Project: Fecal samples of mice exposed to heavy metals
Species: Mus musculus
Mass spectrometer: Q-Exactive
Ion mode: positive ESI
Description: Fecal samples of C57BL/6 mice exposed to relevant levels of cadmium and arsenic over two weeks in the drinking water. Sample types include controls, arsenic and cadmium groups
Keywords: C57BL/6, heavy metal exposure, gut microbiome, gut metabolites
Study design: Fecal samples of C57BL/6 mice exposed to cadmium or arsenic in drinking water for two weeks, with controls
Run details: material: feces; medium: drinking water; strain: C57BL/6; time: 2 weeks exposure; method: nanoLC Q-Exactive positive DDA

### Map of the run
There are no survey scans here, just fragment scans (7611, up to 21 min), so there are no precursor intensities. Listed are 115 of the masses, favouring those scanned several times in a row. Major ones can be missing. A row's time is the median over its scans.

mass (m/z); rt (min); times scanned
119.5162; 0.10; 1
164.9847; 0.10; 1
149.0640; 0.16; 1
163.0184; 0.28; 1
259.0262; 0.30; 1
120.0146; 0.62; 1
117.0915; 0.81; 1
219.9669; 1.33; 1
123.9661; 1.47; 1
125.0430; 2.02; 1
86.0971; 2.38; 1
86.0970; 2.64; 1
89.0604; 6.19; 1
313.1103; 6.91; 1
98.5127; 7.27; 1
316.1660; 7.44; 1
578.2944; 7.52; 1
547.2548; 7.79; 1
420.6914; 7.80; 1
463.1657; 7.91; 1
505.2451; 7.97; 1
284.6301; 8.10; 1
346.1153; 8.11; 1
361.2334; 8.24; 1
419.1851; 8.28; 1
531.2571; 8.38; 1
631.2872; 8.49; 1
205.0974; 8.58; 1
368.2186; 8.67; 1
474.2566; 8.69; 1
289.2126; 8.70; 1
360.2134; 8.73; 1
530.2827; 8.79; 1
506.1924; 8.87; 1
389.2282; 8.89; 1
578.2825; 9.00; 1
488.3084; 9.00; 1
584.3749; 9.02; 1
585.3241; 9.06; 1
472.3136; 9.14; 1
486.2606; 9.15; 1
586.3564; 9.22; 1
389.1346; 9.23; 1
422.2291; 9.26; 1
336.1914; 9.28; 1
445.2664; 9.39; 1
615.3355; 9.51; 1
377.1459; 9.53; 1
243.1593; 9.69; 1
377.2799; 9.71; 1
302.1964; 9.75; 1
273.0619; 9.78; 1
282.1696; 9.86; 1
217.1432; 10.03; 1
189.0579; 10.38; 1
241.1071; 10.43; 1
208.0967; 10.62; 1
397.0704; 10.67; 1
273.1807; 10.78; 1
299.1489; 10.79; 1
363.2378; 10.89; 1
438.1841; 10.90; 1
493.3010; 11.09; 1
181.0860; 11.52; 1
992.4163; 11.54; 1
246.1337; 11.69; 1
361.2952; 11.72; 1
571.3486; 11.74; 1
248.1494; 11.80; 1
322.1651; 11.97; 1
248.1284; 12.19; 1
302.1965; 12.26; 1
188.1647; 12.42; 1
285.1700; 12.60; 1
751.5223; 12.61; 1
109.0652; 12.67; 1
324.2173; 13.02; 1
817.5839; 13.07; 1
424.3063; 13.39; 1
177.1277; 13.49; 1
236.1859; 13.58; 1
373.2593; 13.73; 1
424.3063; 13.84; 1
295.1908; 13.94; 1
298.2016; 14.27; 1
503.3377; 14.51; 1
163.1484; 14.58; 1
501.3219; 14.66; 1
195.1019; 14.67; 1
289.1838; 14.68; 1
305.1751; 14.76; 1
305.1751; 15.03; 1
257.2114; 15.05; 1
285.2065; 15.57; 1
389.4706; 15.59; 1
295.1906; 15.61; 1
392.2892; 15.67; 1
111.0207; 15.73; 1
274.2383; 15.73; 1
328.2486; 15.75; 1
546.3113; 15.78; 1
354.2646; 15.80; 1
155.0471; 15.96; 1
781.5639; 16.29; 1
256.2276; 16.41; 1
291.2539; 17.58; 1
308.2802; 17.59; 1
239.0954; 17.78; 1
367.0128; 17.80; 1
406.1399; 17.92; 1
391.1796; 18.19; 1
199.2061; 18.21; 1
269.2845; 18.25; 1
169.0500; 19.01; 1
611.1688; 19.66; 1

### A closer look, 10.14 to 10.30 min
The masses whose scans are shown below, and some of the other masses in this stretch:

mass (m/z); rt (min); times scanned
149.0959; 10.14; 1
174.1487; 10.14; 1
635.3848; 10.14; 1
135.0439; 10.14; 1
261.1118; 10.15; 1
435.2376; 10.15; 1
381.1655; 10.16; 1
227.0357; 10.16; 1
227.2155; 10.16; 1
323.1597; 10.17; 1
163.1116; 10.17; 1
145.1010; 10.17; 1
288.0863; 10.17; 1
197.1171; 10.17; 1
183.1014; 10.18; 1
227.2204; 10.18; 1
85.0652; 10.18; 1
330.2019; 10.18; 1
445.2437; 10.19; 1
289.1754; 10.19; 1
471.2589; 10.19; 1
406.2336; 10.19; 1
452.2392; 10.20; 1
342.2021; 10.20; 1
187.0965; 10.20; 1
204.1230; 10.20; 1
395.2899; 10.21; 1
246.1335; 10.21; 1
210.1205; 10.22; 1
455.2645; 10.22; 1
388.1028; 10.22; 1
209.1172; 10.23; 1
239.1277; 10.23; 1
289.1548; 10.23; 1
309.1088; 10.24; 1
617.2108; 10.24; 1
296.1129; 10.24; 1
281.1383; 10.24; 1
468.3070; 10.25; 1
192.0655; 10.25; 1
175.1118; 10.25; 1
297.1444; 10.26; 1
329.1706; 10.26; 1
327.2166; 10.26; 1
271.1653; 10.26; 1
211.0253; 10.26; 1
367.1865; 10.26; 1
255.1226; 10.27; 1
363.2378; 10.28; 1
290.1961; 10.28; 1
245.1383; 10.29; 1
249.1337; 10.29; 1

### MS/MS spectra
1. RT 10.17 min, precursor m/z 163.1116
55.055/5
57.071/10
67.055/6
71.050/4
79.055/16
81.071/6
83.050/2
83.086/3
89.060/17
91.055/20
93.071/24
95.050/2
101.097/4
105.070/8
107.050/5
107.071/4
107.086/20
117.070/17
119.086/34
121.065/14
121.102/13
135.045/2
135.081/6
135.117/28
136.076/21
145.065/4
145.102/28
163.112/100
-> Composition C11H15O+; not identified further. Possibly formed in the source.
Peaks: 55.055 C4H7+ | 57.071 C4H9+ | 67.055 C5H7+ (C6H8O lost) | 71.050 C4H7O+ (C7H8 lost) | 79.055 C6H7+ (C5H8O lost) | 81.071 C6H9+ (C5H6O lost) | 83.050 C5H7O+ (C6H8 lost) | 83.086 C6H11+ (C5H4O lost) | 91.055 C7H7+ (C4H8O lost) | 93.071 C7H9+ (C4H6O lost) | 95.050 C6H7O+ (C5H8 lost) | 105.070 C8H9+ (C3H6O lost) | 107.050 C7H7O+ (C4H8 lost) | 107.086 C8H11+ (C3H4O lost) | 117.070 C9H9+ (C2H6O lost) | 119.086 C9H11+ (C2H4O lost) | 121.065 C8H9O+ (C3H6 lost) | 121.102 C9H13+ (C2H2O lost) | 135.081 C9H11O+ (C2H4 lost) | 135.117 C10H15+ (CO lost) | 145.102 C11H13+ (H2O lost) | 163.112 C11H15O+ precursor

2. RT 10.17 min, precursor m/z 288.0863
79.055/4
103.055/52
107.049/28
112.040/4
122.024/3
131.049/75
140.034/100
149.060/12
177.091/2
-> C15H14NO5+; most likely C15H13NO5 as [M+H]+. No structure assigned.
Chance of each structure for C15H13NO5 [M+H]+: 0.17 O=C(OC(Cc1ccccc1)C(=O)O)c1cccnc1O (in silico) | 0.10 O=C(O)c1ccc(=O)n(C(Cc2ccccc2)C(=O)O)c1 | 0.73 other
Peaks: 103.055 C8H7+ | 107.049 C7H7O+ | 131.049 C9H7O+ | 140.034 C6H6NO3+ | 149.060 C9H9O2+

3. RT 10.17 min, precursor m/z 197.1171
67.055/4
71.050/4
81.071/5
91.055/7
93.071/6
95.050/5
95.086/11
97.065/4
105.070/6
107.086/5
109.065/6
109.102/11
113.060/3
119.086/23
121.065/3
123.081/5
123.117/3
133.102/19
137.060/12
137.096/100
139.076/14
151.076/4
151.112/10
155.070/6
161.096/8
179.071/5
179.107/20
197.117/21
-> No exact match. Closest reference: 3-hydroxy-4-decenoic acid, CCCCCC=CC(O)CC(=O)O ([M+H-H2O]+ 169.1223), shifted by +27.9949 (+CO). (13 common, 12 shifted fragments) That gives C11H17O3+. Treat the relationship as a lead only.
Peaks: 67.055 C5H7+ | 71.050 C4H7O+ | 81.071 C6H9+ | 91.055 C7H7+ | 93.071 C7H9+ | 95.050 C6H7O+ | 95.086 C7H11+ | 97.065 C6H9O+ | 105.070 C8H9+ (C3H8O3 lost) | 107.086 C8H11+ (C3H6O3 lost) | 109.065 C7H9O+ (C4H8O2 lost) | 109.102 C8H13+ (C3H4O3 lost) | 113.060 C6H9O2+ (C5H8O lost) | 121.065 C8H9O+ (C3H8O2 lost) | 123.081 C8H11O+ (C3H6O2 lost) | 123.117 C9H15+ (C2H2O3 lost) | 133.102 C10H13+ (CH2O2 + H2O lost) | 137.060 C8H9O2+ (C3H8O lost) | 137.096 C9H13O+ (C2H4O2 lost) | 139.076 C8H11O2+ (C3H6O lost) | 151.076 C9H11O2+ (C2H6O lost) | 151.112 C10H15O+ (CH2O2 lost) | 155.070 C8H11O3+ (C3H6 lost) | 161.096 C11H13O+ (2 H2O lost) | 179.107 C11H15O2+ (H2O lost) | 197.117 C11H17O3+ precursor

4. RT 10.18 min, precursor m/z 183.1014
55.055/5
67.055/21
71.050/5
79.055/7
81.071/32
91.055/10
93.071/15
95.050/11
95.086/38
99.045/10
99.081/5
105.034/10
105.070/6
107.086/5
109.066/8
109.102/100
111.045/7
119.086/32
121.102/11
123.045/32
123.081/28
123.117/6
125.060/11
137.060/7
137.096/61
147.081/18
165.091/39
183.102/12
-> Composition C10H15O3+; not identified further.
Peaks: 55.055 C4H7+ | 67.055 C5H7+ | 71.050 C4H7O+ | 79.055 C6H7+ | 81.071 C6H9+ | 91.055 C7H7+ (C3H8O3 lost) | 93.071 C7H9+ (C3H6O3 lost) | 95.050 C6H7O+ (C4H8O2 lost) | 95.086 C7H11+ (C3H4O3 lost) | 99.045 C5H7O2+ (C5H8O lost) | 99.081 C6H11O+ (C4H4O2 lost) | 105.034 C7H5O+ | 105.070 C8H9+ (C2H6O3 lost) | 107.086 C8H11+ (C2H4O3 lost) | 109.066 C7H9O+ (C3H6O2 lost) | 109.102 C8H13+ (C2H2O3 lost) | 111.045 C6H7O2+ (C4H8O lost) | 119.086 C9H11+ (CH2O2 + H2O lost) | 121.102 C9H13+ (CH2O3 lost) | 123.045 C7H7O2+ (C3H8O lost) | 123.081 C8H11O+ (C2H4O2 lost) | 125.060 C7H9O2+ (C3H6O lost) | 137.060 C8H9O2+ (C2H6O lost) | 137.096 C9H13O+ (CH2O2 lost) | 147.081 C10H11O+ (2 H2O lost) | 165.091 C10H13O2+ (H2O lost) | 183.102 C10H15O3+ precursor

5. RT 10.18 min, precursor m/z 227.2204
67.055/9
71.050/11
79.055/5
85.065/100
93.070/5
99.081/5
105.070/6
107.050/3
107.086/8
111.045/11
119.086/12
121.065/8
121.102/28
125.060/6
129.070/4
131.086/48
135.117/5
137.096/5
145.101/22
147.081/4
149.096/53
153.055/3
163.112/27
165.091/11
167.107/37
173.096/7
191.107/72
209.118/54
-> No annotation.

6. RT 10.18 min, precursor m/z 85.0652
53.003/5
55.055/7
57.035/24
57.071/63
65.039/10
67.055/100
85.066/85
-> Composition C5H9O+; not identified further.
Peaks: 55.055 C4H7+ (CH2O lost) | 57.035 C3H5O+ (C2H4 lost) | 57.071 C4H9+ (CO lost) | 67.055 C5H7+ (H2O lost) | 85.066 C5H9O+ precursor

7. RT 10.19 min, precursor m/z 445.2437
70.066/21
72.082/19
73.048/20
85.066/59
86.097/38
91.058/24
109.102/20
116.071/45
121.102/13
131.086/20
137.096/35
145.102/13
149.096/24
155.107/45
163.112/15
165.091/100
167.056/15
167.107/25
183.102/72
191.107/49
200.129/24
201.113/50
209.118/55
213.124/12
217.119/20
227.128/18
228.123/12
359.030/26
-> Fragments with one fitting formula: 145.102 C11H13+, 131.086 C10H11+, 121.102 C9H13+, 116.071 C5H10NO2+, 109.102 C8H13+, 86.097 C5H12N+, 85.066 C5H9O+, 72.082 C4H10N+, 70.066 C4H8N+.

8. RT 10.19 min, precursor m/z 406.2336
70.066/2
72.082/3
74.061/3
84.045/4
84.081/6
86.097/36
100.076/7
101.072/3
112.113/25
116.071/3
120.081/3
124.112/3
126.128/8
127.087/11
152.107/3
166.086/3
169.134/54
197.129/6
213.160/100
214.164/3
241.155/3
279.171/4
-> C21H32N3O5+; most likely C21H31N3O5 as [M+H]+. No structure assigned.
Peaks: 84.045 C4H6NO+ | 84.081 C5H10N+ | 86.097 C5H12N+ | 100.076 C5H10NO+ | 112.113 C7H14N+ | 126.128 C8H16N+ | 127.087 C6H11N2O+ | 169.134 C9H17N2O+ | 197.129 C10H17N2O2+ | 213.160 C11H21N2O2+ | 279.171 C15H23N2O3+

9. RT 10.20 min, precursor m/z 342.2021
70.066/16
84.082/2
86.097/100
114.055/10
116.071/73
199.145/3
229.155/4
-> C16H28N3O5+; most likely C16H27N3O5 as [M+H]+. No structure assigned.
Peaks: 70.066 C4H8N+ | 86.097 C5H12N+ | 114.055 C5H8NO2+ | 116.071 C5H10NO2+ | 229.155 C11H21N2O3+

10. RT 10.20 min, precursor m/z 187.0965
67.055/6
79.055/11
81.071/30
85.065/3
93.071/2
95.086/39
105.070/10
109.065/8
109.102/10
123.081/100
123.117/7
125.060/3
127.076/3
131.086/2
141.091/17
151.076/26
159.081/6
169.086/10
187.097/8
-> Composition C9H15O4+; not identified further.
Peaks: 67.055 C5H7+ | 79.055 C6H7+ | 81.071 C6H9+ | 95.086 C7H11+ (C2H4O4 lost) | 105.070 C8H9+ | 109.065 C7H9O+ (C2H6O3 lost) | 109.102 C8H13+ (CH2O4 lost) | 123.081 C8H11O+ (CH2O2 + H2O lost) | 141.091 C8H13O2+ (CH2O2 lost) | 151.076 C9H11O2+ (2 H2O lost) | 169.086 C9H13O3+ (H2O lost) | 187.097 C9H15O4+ precursor

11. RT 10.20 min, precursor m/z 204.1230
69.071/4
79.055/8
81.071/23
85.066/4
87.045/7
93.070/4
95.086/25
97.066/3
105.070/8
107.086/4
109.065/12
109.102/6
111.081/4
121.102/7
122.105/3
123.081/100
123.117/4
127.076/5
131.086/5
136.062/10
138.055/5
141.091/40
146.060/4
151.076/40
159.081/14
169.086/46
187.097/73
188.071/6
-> Composition C9H18NO4+; not identified further.
Peaks: 79.055 C6H7+ | 81.071 C6H9+ | 85.066 C5H9O+ | 87.045 C4H7O2+ | 93.070 C7H9+ | 95.086 C7H11+ | 105.070 C8H9+ | 107.086 C8H11+ | 109.065 C7H9O+ | 109.102 C8H13+ (CH5NO4 lost) | 123.081 C8H11O+ | 127.076 C7H11O2+ (C2H7NO2 lost) | 141.091 C8H13O2+ (CH5NO2 lost) | 151.076 C9H11O2+ (2 H2O + NH3 lost) | 169.086 C9H13O3+ (H2O + NH3 lost) | 187.097 C9H15O4+ (NH3 lost)

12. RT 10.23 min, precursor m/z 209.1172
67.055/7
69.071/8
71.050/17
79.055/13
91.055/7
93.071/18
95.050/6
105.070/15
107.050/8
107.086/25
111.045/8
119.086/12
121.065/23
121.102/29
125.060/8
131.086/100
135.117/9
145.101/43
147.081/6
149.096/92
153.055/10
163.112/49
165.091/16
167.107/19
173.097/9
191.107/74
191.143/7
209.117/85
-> Composition C12H17O3+; not identified further.
Peaks: 67.055 C5H7+ | 69.071 C5H9+ | 71.050 C4H7O+ | 79.055 C6H7+ | 91.055 C7H7+ | 93.071 C7H9+ | 95.050 C6H7O+ | 105.070 C8H9+ | 107.050 C7H7O+ | 107.086 C8H11+ | 111.045 C6H7O2+ (C6H10O lost) | 119.086 C9H11+ (C3H6O3 lost) | 121.065 C8H9O+ (C4H8O2 lost) | 121.102 C9H13+ (C3H4O3 lost) | 125.060 C7H9O2+ (C5H8O lost) | 131.086 C10H11+ (C2H6O3 lost) | 135.117 C10H15+ (C2H2O3 lost) | 145.101 C11H13+ (CH2O2 + H2O lost) | 147.081 C10H11O+ (C2H6O2 lost) | 149.096 C10H13O+ (C2H4O2 lost) | 153.055 C8H9O3+ (C4H8 lost) | 163.112 C11H15O+ (CH2O2 lost) | 165.091 C10H13O2+ (C2H4O lost) | 167.107 C10H15O2+ (C2H2O lost) | 173.097 C12H13O+ (2 H2O lost) | 191.107 C12H15O2+ (H2O lost) | 209.117 C12H17O3+ precursor

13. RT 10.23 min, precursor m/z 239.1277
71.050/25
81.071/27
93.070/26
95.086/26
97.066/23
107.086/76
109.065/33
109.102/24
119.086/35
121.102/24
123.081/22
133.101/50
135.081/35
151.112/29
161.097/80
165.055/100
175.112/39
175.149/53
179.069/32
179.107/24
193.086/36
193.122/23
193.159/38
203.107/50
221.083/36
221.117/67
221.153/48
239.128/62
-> C13H19O4+; most likely C13H18O4 as [M+H]+. No structure assigned.
Peaks: 71.050 C4H7O+ | 81.071 C6H9+ | 93.070 C7H9+ | 95.086 C7H11+ | 97.066 C6H9O+ | 107.086 C8H11+ | 109.065 C7H9O+ | 109.102 C8H13+ | 119.086 C9H11+ | 121.102 C9H13+ | 123.081 C8H11O+ | 133.101 C10H13+ | 135.081 C9H11O+ | 151.112 C10H15O+ (C3H4O3 lost) | 161.097 C11H13O+ (C2H6O3 lost) | 165.055 C9H9O3+ (C4H10O lost) | 175.112 C12H15O+ (CH2O2 + H2O lost) | 179.107 C11H15O2+ (C2H4O2 lost) | 193.086 C11H13O3+ (C2H6O lost) | 203.107 C13H15O2+ (2 H2O lost) | 239.128 C13H19O4+ precursor

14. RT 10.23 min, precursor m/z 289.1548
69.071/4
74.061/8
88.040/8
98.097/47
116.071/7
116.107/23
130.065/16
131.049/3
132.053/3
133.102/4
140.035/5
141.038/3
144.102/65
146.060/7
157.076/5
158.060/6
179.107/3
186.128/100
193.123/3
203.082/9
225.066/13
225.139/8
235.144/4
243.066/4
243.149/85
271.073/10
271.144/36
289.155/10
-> C16H21N2O3+; most likely C16H20N2O3 as [M+H]+. No structure assigned.
Chance of each structure for C16H20N2O3 [M+H]+: 0.15 CCC(C)C(NCC(=O)c1c[nH]c2ccccc12)C(=O)O (in silico) | 0.85 other
Peaks: 74.061 C3H8NO+ | 88.040 C3H6NO2+ | 98.097 C6H12N+ | 116.071 C5H10NO2+ | 116.107 C6H14NO+ | 130.065 C9H8N+ | 133.102 C10H13+ | 140.035 C6H6NO3+ | 144.102 C7H14NO2+ | 146.060 C9H8NO+ | 157.076 C10H9N2+ | 158.060 C10H8NO+ | 186.128 C13H16N+ | 203.082 C11H11N2O2+ (C5H10O lost) | 225.139 C15H17N2+ (CH2O2 + H2O lost) | 243.149 C15H19N2O+ (CH2O2 lost) | 271.144 C16H19N2O2+ (H2O lost) | 289.155 C16H21N2O3+ precursor

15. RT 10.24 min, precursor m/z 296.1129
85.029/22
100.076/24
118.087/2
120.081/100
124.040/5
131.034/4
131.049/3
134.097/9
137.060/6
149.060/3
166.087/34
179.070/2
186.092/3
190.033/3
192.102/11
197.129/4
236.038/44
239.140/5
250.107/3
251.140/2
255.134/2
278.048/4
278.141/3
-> C14H18NO6+; most likely C14H17NO6 as [M+H]+. No structure assigned. Likely class: Carboxylic acids and derivatives.
Chance of each structure for C14H17NO6 [M+H]+: 0.12 2-[[(1R)-1-carboxy-2-phenylethyl]amino]pentanedioic acid, O=C(O)CCC(NC(Cc1ccccc1)C(=O)O)C(=O)O | 0.07 O=C(CCC(O)C(=O)O)NC(Cc1ccccc1)C(=O)O (in silico) | 0.81 other
Peaks: 85.029 C4H5O2+ | 100.076 C5H10NO+ | 120.081 C8H10N+ | 124.040 C6H6NO2+ | 134.097 C9H12N+ | 137.060 C8H9O2+ | 166.087 C9H12NO2+ | 192.102 C11H14NO2+

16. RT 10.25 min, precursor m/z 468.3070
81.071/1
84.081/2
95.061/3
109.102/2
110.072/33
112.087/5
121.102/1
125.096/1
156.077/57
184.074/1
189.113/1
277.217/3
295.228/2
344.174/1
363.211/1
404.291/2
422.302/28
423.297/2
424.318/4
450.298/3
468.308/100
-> Level 3: related to *NC(Cc1cnc[nH]1)C(=O)O with * = one 13:1 alkyl chain, with +C5H8O4 (+132.0423 Da). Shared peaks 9, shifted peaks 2. Ion C24H42N3O6+, neutral C24H41N3O6. The scaffold is a hypothesis.
Peaks: 84.081 C5H10N+ | 95.061 C5H7N2+ | 110.072 C5H8N3+ | 112.087 C5H10N3+ | 156.077 C6H10N3O2+ | 189.113 C9H17O4+ | 422.302 C23H40N3O4+ (CH2O2 lost) | 424.318 C23H42N3O4+ (CO2 lost) | 468.308 C24H42N3O6+ precursor

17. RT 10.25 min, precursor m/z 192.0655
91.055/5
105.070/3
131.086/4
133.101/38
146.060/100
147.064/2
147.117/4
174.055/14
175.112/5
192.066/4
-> C10H10NO3+; most likely C10H9NO3 as [M+H]+. No structure assigned.
Chance of each structure for C10H9NO3 [M+H]+: 0.43 5-hydroxyindole-3-acetic acid, O=C(O)Cc1c[nH]c2ccc(O)cc12 | 0.12 (2-oxo-2,3-dihydro-1H-indol-3-yl)acetic acid, O=C(O)CC1C(O)=Nc2ccccc21 | 0.45 other
Peaks: 91.055 C7H7+ | 146.060 C9H8NO+ (CH2O2 lost) | 174.055 C10H8NO2+ (H2O lost) | 192.066 C10H10NO3+ precursor

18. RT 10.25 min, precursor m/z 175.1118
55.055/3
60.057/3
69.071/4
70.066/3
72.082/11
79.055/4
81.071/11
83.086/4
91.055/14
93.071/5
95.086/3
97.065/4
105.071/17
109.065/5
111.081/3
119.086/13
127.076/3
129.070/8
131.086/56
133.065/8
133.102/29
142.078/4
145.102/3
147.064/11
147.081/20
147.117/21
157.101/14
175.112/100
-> Composition C12H15O+; not identified further.
Peaks: 55.055 C4H7+ | 69.071 C5H9+ | 79.055 C6H7+ (C6H8O lost) | 81.071 C6H9+ (C6H6O lost) | 83.086 C6H11+ (C6H4O lost) | 91.055 C7H7+ (C5H8O lost) | 93.071 C7H9+ (C5H6O lost) | 95.086 C7H11+ (C5H4O lost) | 97.065 C6H9O+ (C6H6 lost) | 105.071 C8H9+ (C4H6O lost) | 109.065 C7H9O+ (C5H6 lost) | 111.081 C7H11O+ (C5H4 lost) | 119.086 C9H11+ (C3H4O lost) | 129.070 C10H9+ (C2H6O lost) | 131.086 C10H11+ (C2H4O lost) | 133.065 C9H9O+ (C3H6 lost) | 133.102 C10H13+ (C2H2O lost) | 145.102 C11H13+ (CH2O lost) | 147.081 C10H11O+ (C2H4 lost) | 147.117 C11H15+ (CO lost) | 157.101 C12H13+ (H2O lost) | 175.112 C12H15O+ precursor

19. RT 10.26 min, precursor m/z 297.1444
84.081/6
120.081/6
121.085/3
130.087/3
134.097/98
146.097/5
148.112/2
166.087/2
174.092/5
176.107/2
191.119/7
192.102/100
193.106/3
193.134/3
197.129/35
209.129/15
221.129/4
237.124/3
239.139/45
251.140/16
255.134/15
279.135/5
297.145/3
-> C14H21N2O5+; most likely C14H20N2O5 as [M+H]+. No structure assigned. Likely class: Carboxylic acids and derivatives.
Chance of each structure for C14H20N2O5 [M+H]+: 0.11 CC(=O)NC(CCCCn1cccc1C(=O)CO)C(=O)O (in silico) | 0.03 CC(=O)NC(CCCCn1c(C=O)ccc1CO)C(=O)O (in silico) | 0.86 other
Peaks: 84.081 C5H10N+ | 120.081 C8H10N+ | 134.097 C9H12N+ | 146.097 C10H12N+ | 174.092 C11H12NO+ | 191.119 C11H15N2O+ | 192.102 C11H14NO2+ | 197.129 C10H17N2O2+ | 209.129 C11H17N2O2+ (C3H4O3 lost) | 239.139 C12H19N2O3+ (C2H2O2 lost) | 251.140 C13H19N2O3+ (CH2O2 lost) | 255.134 C12H19N2O4+ (C2H2O lost) | 279.135 C14H19N2O4+ (H2O lost) | 297.145 C14H21N2O5+ precursor

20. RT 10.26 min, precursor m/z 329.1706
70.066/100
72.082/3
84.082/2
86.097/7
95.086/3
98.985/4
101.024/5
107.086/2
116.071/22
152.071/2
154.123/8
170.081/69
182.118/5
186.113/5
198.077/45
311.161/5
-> C15H25N2O6+; most likely C15H24N2O6 as [M+H]+. No structure assigned.
Peaks: 70.066 C4H8N+ | 86.097 C5H12N+ | 101.024 C4H5O3+ | 116.071 C5H10NO2+ | 154.123 C9H16NO+ | 170.081 C8H12NO3+ | 182.118 C10H16NO2+ | 186.113 C9H16NO3+ | 198.077 C9H12NO4+ | 311.161 C15H23N2O5+ (H2O lost)

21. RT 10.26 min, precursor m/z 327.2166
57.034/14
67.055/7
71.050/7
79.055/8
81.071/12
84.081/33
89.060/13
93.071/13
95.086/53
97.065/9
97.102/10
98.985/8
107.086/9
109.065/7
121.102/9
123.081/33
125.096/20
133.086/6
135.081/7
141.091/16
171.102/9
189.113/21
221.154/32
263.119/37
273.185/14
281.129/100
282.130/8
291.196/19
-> Mass differences fit 2 H2O to 291.196, 3 H2O to 273.185. Fragments with one fitting formula: 121.102 C9H13+, 109.065 C7H9O+, 107.086 C8H11+, 97.102 C7H13+, 97.065 C6H9O+, 95.086 C7H11+, 93.071 C7H9+, 89.060 C4H9O2+, 84.081 C5H10N+, 81.071 C6H9+, 79.055 C6H7+, 71.050 C4H7O+, 67.055 C5H7+, 57.034 C3H5O+.

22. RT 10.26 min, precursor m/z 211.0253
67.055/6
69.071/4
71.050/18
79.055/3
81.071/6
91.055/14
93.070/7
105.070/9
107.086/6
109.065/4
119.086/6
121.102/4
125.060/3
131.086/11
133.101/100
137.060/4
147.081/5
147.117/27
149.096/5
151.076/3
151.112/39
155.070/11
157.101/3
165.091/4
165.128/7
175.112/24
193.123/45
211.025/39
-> Fragments with one fitting formula: 91.055 C7H7+.

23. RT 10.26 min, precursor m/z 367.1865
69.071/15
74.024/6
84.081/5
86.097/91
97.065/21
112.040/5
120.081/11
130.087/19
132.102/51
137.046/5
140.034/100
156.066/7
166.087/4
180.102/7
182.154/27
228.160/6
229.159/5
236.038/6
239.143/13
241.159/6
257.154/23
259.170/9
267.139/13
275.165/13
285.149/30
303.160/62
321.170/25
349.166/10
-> Candidate ion formulas, none certain: C18H27N2O6+ 0.62. The first would be C18H26N2O6 as [M+H]+. Assuming C18H27N2O6+: fragments: 275.165 C17H23O3+, 259.170 C17H23O2+, 257.154 C17H21O2+, 241.159 C17H21O+, 239.143 C17H19O+, 229.159 C16H21O+, 228.160 C12H22NO3+, 182.154 C11H20NO+, 180.102 C10H14NO2+, 166.087 C9H12NO2+, 156.066 C7H10NO3+, 140.034 C6H6NO3+, 137.046 C4H9O5+, 132.102 C6H14NO2+, 130.087 C6H12NO2+, 120.081 C8H10N+, 112.040 C5H6NO2+, 97.065 C6H9O+, 86.097 C5H12N+, 84.081 C5H10N+, 74.024 C2H4NO2+, 69.071 C5H9+.

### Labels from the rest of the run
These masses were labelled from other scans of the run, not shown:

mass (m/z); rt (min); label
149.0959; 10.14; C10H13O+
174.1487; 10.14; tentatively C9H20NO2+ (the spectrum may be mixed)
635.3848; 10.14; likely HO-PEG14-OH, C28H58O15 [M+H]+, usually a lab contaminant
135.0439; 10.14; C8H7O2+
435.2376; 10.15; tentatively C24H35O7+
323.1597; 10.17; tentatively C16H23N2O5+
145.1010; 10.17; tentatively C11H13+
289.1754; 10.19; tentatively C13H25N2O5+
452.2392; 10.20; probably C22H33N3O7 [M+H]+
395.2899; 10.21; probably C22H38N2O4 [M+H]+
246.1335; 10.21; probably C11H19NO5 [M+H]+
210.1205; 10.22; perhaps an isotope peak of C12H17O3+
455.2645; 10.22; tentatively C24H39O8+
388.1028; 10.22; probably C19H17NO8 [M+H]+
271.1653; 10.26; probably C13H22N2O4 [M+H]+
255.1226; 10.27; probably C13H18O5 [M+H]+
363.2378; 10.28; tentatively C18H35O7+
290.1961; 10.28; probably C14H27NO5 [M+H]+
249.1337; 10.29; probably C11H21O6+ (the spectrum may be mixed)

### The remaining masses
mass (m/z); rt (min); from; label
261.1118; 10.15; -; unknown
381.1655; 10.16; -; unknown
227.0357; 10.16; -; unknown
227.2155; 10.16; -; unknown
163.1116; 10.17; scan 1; C11H15O+
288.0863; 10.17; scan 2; probably C15H13NO5 [M+H]+
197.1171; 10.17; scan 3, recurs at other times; C11H17O3+ (perhaps background, or a peak's tail)
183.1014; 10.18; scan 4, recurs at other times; C10H15O3+ (perhaps background, or a peak's tail)
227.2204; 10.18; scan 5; unknown
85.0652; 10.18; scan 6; C5H9O+
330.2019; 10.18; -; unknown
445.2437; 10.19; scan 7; unknown
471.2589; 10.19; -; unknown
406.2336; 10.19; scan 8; probably C21H31N3O5 [M+H]+
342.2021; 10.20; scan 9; probably C16H27N3O5 [M+H]+
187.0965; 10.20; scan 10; C9H15O4+
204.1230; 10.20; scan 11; C9H18NO4+
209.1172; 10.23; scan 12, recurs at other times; C12H17O3+ (perhaps background, or a peak's tail)
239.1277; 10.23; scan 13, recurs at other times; probably C13H18O4 [M+H]+ (perhaps background, or a peak's tail)
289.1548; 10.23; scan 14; probably C16H20N2O3 [M+H]+
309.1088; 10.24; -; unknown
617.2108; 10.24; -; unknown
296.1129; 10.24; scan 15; probably C14H17NO6 [M+H]+
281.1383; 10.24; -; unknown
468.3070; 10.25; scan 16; C24H42N3O6+
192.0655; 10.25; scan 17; probably C10H9NO3 [M+H]+
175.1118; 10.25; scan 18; C12H15O+
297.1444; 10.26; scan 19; probably C14H20N2O5 [M+H]+
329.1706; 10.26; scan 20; probably C15H24N2O6 [M+H]+
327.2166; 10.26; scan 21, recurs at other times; unknown (perhaps background, or a peak's tail)
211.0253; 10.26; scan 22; unknown
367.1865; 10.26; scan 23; unknown
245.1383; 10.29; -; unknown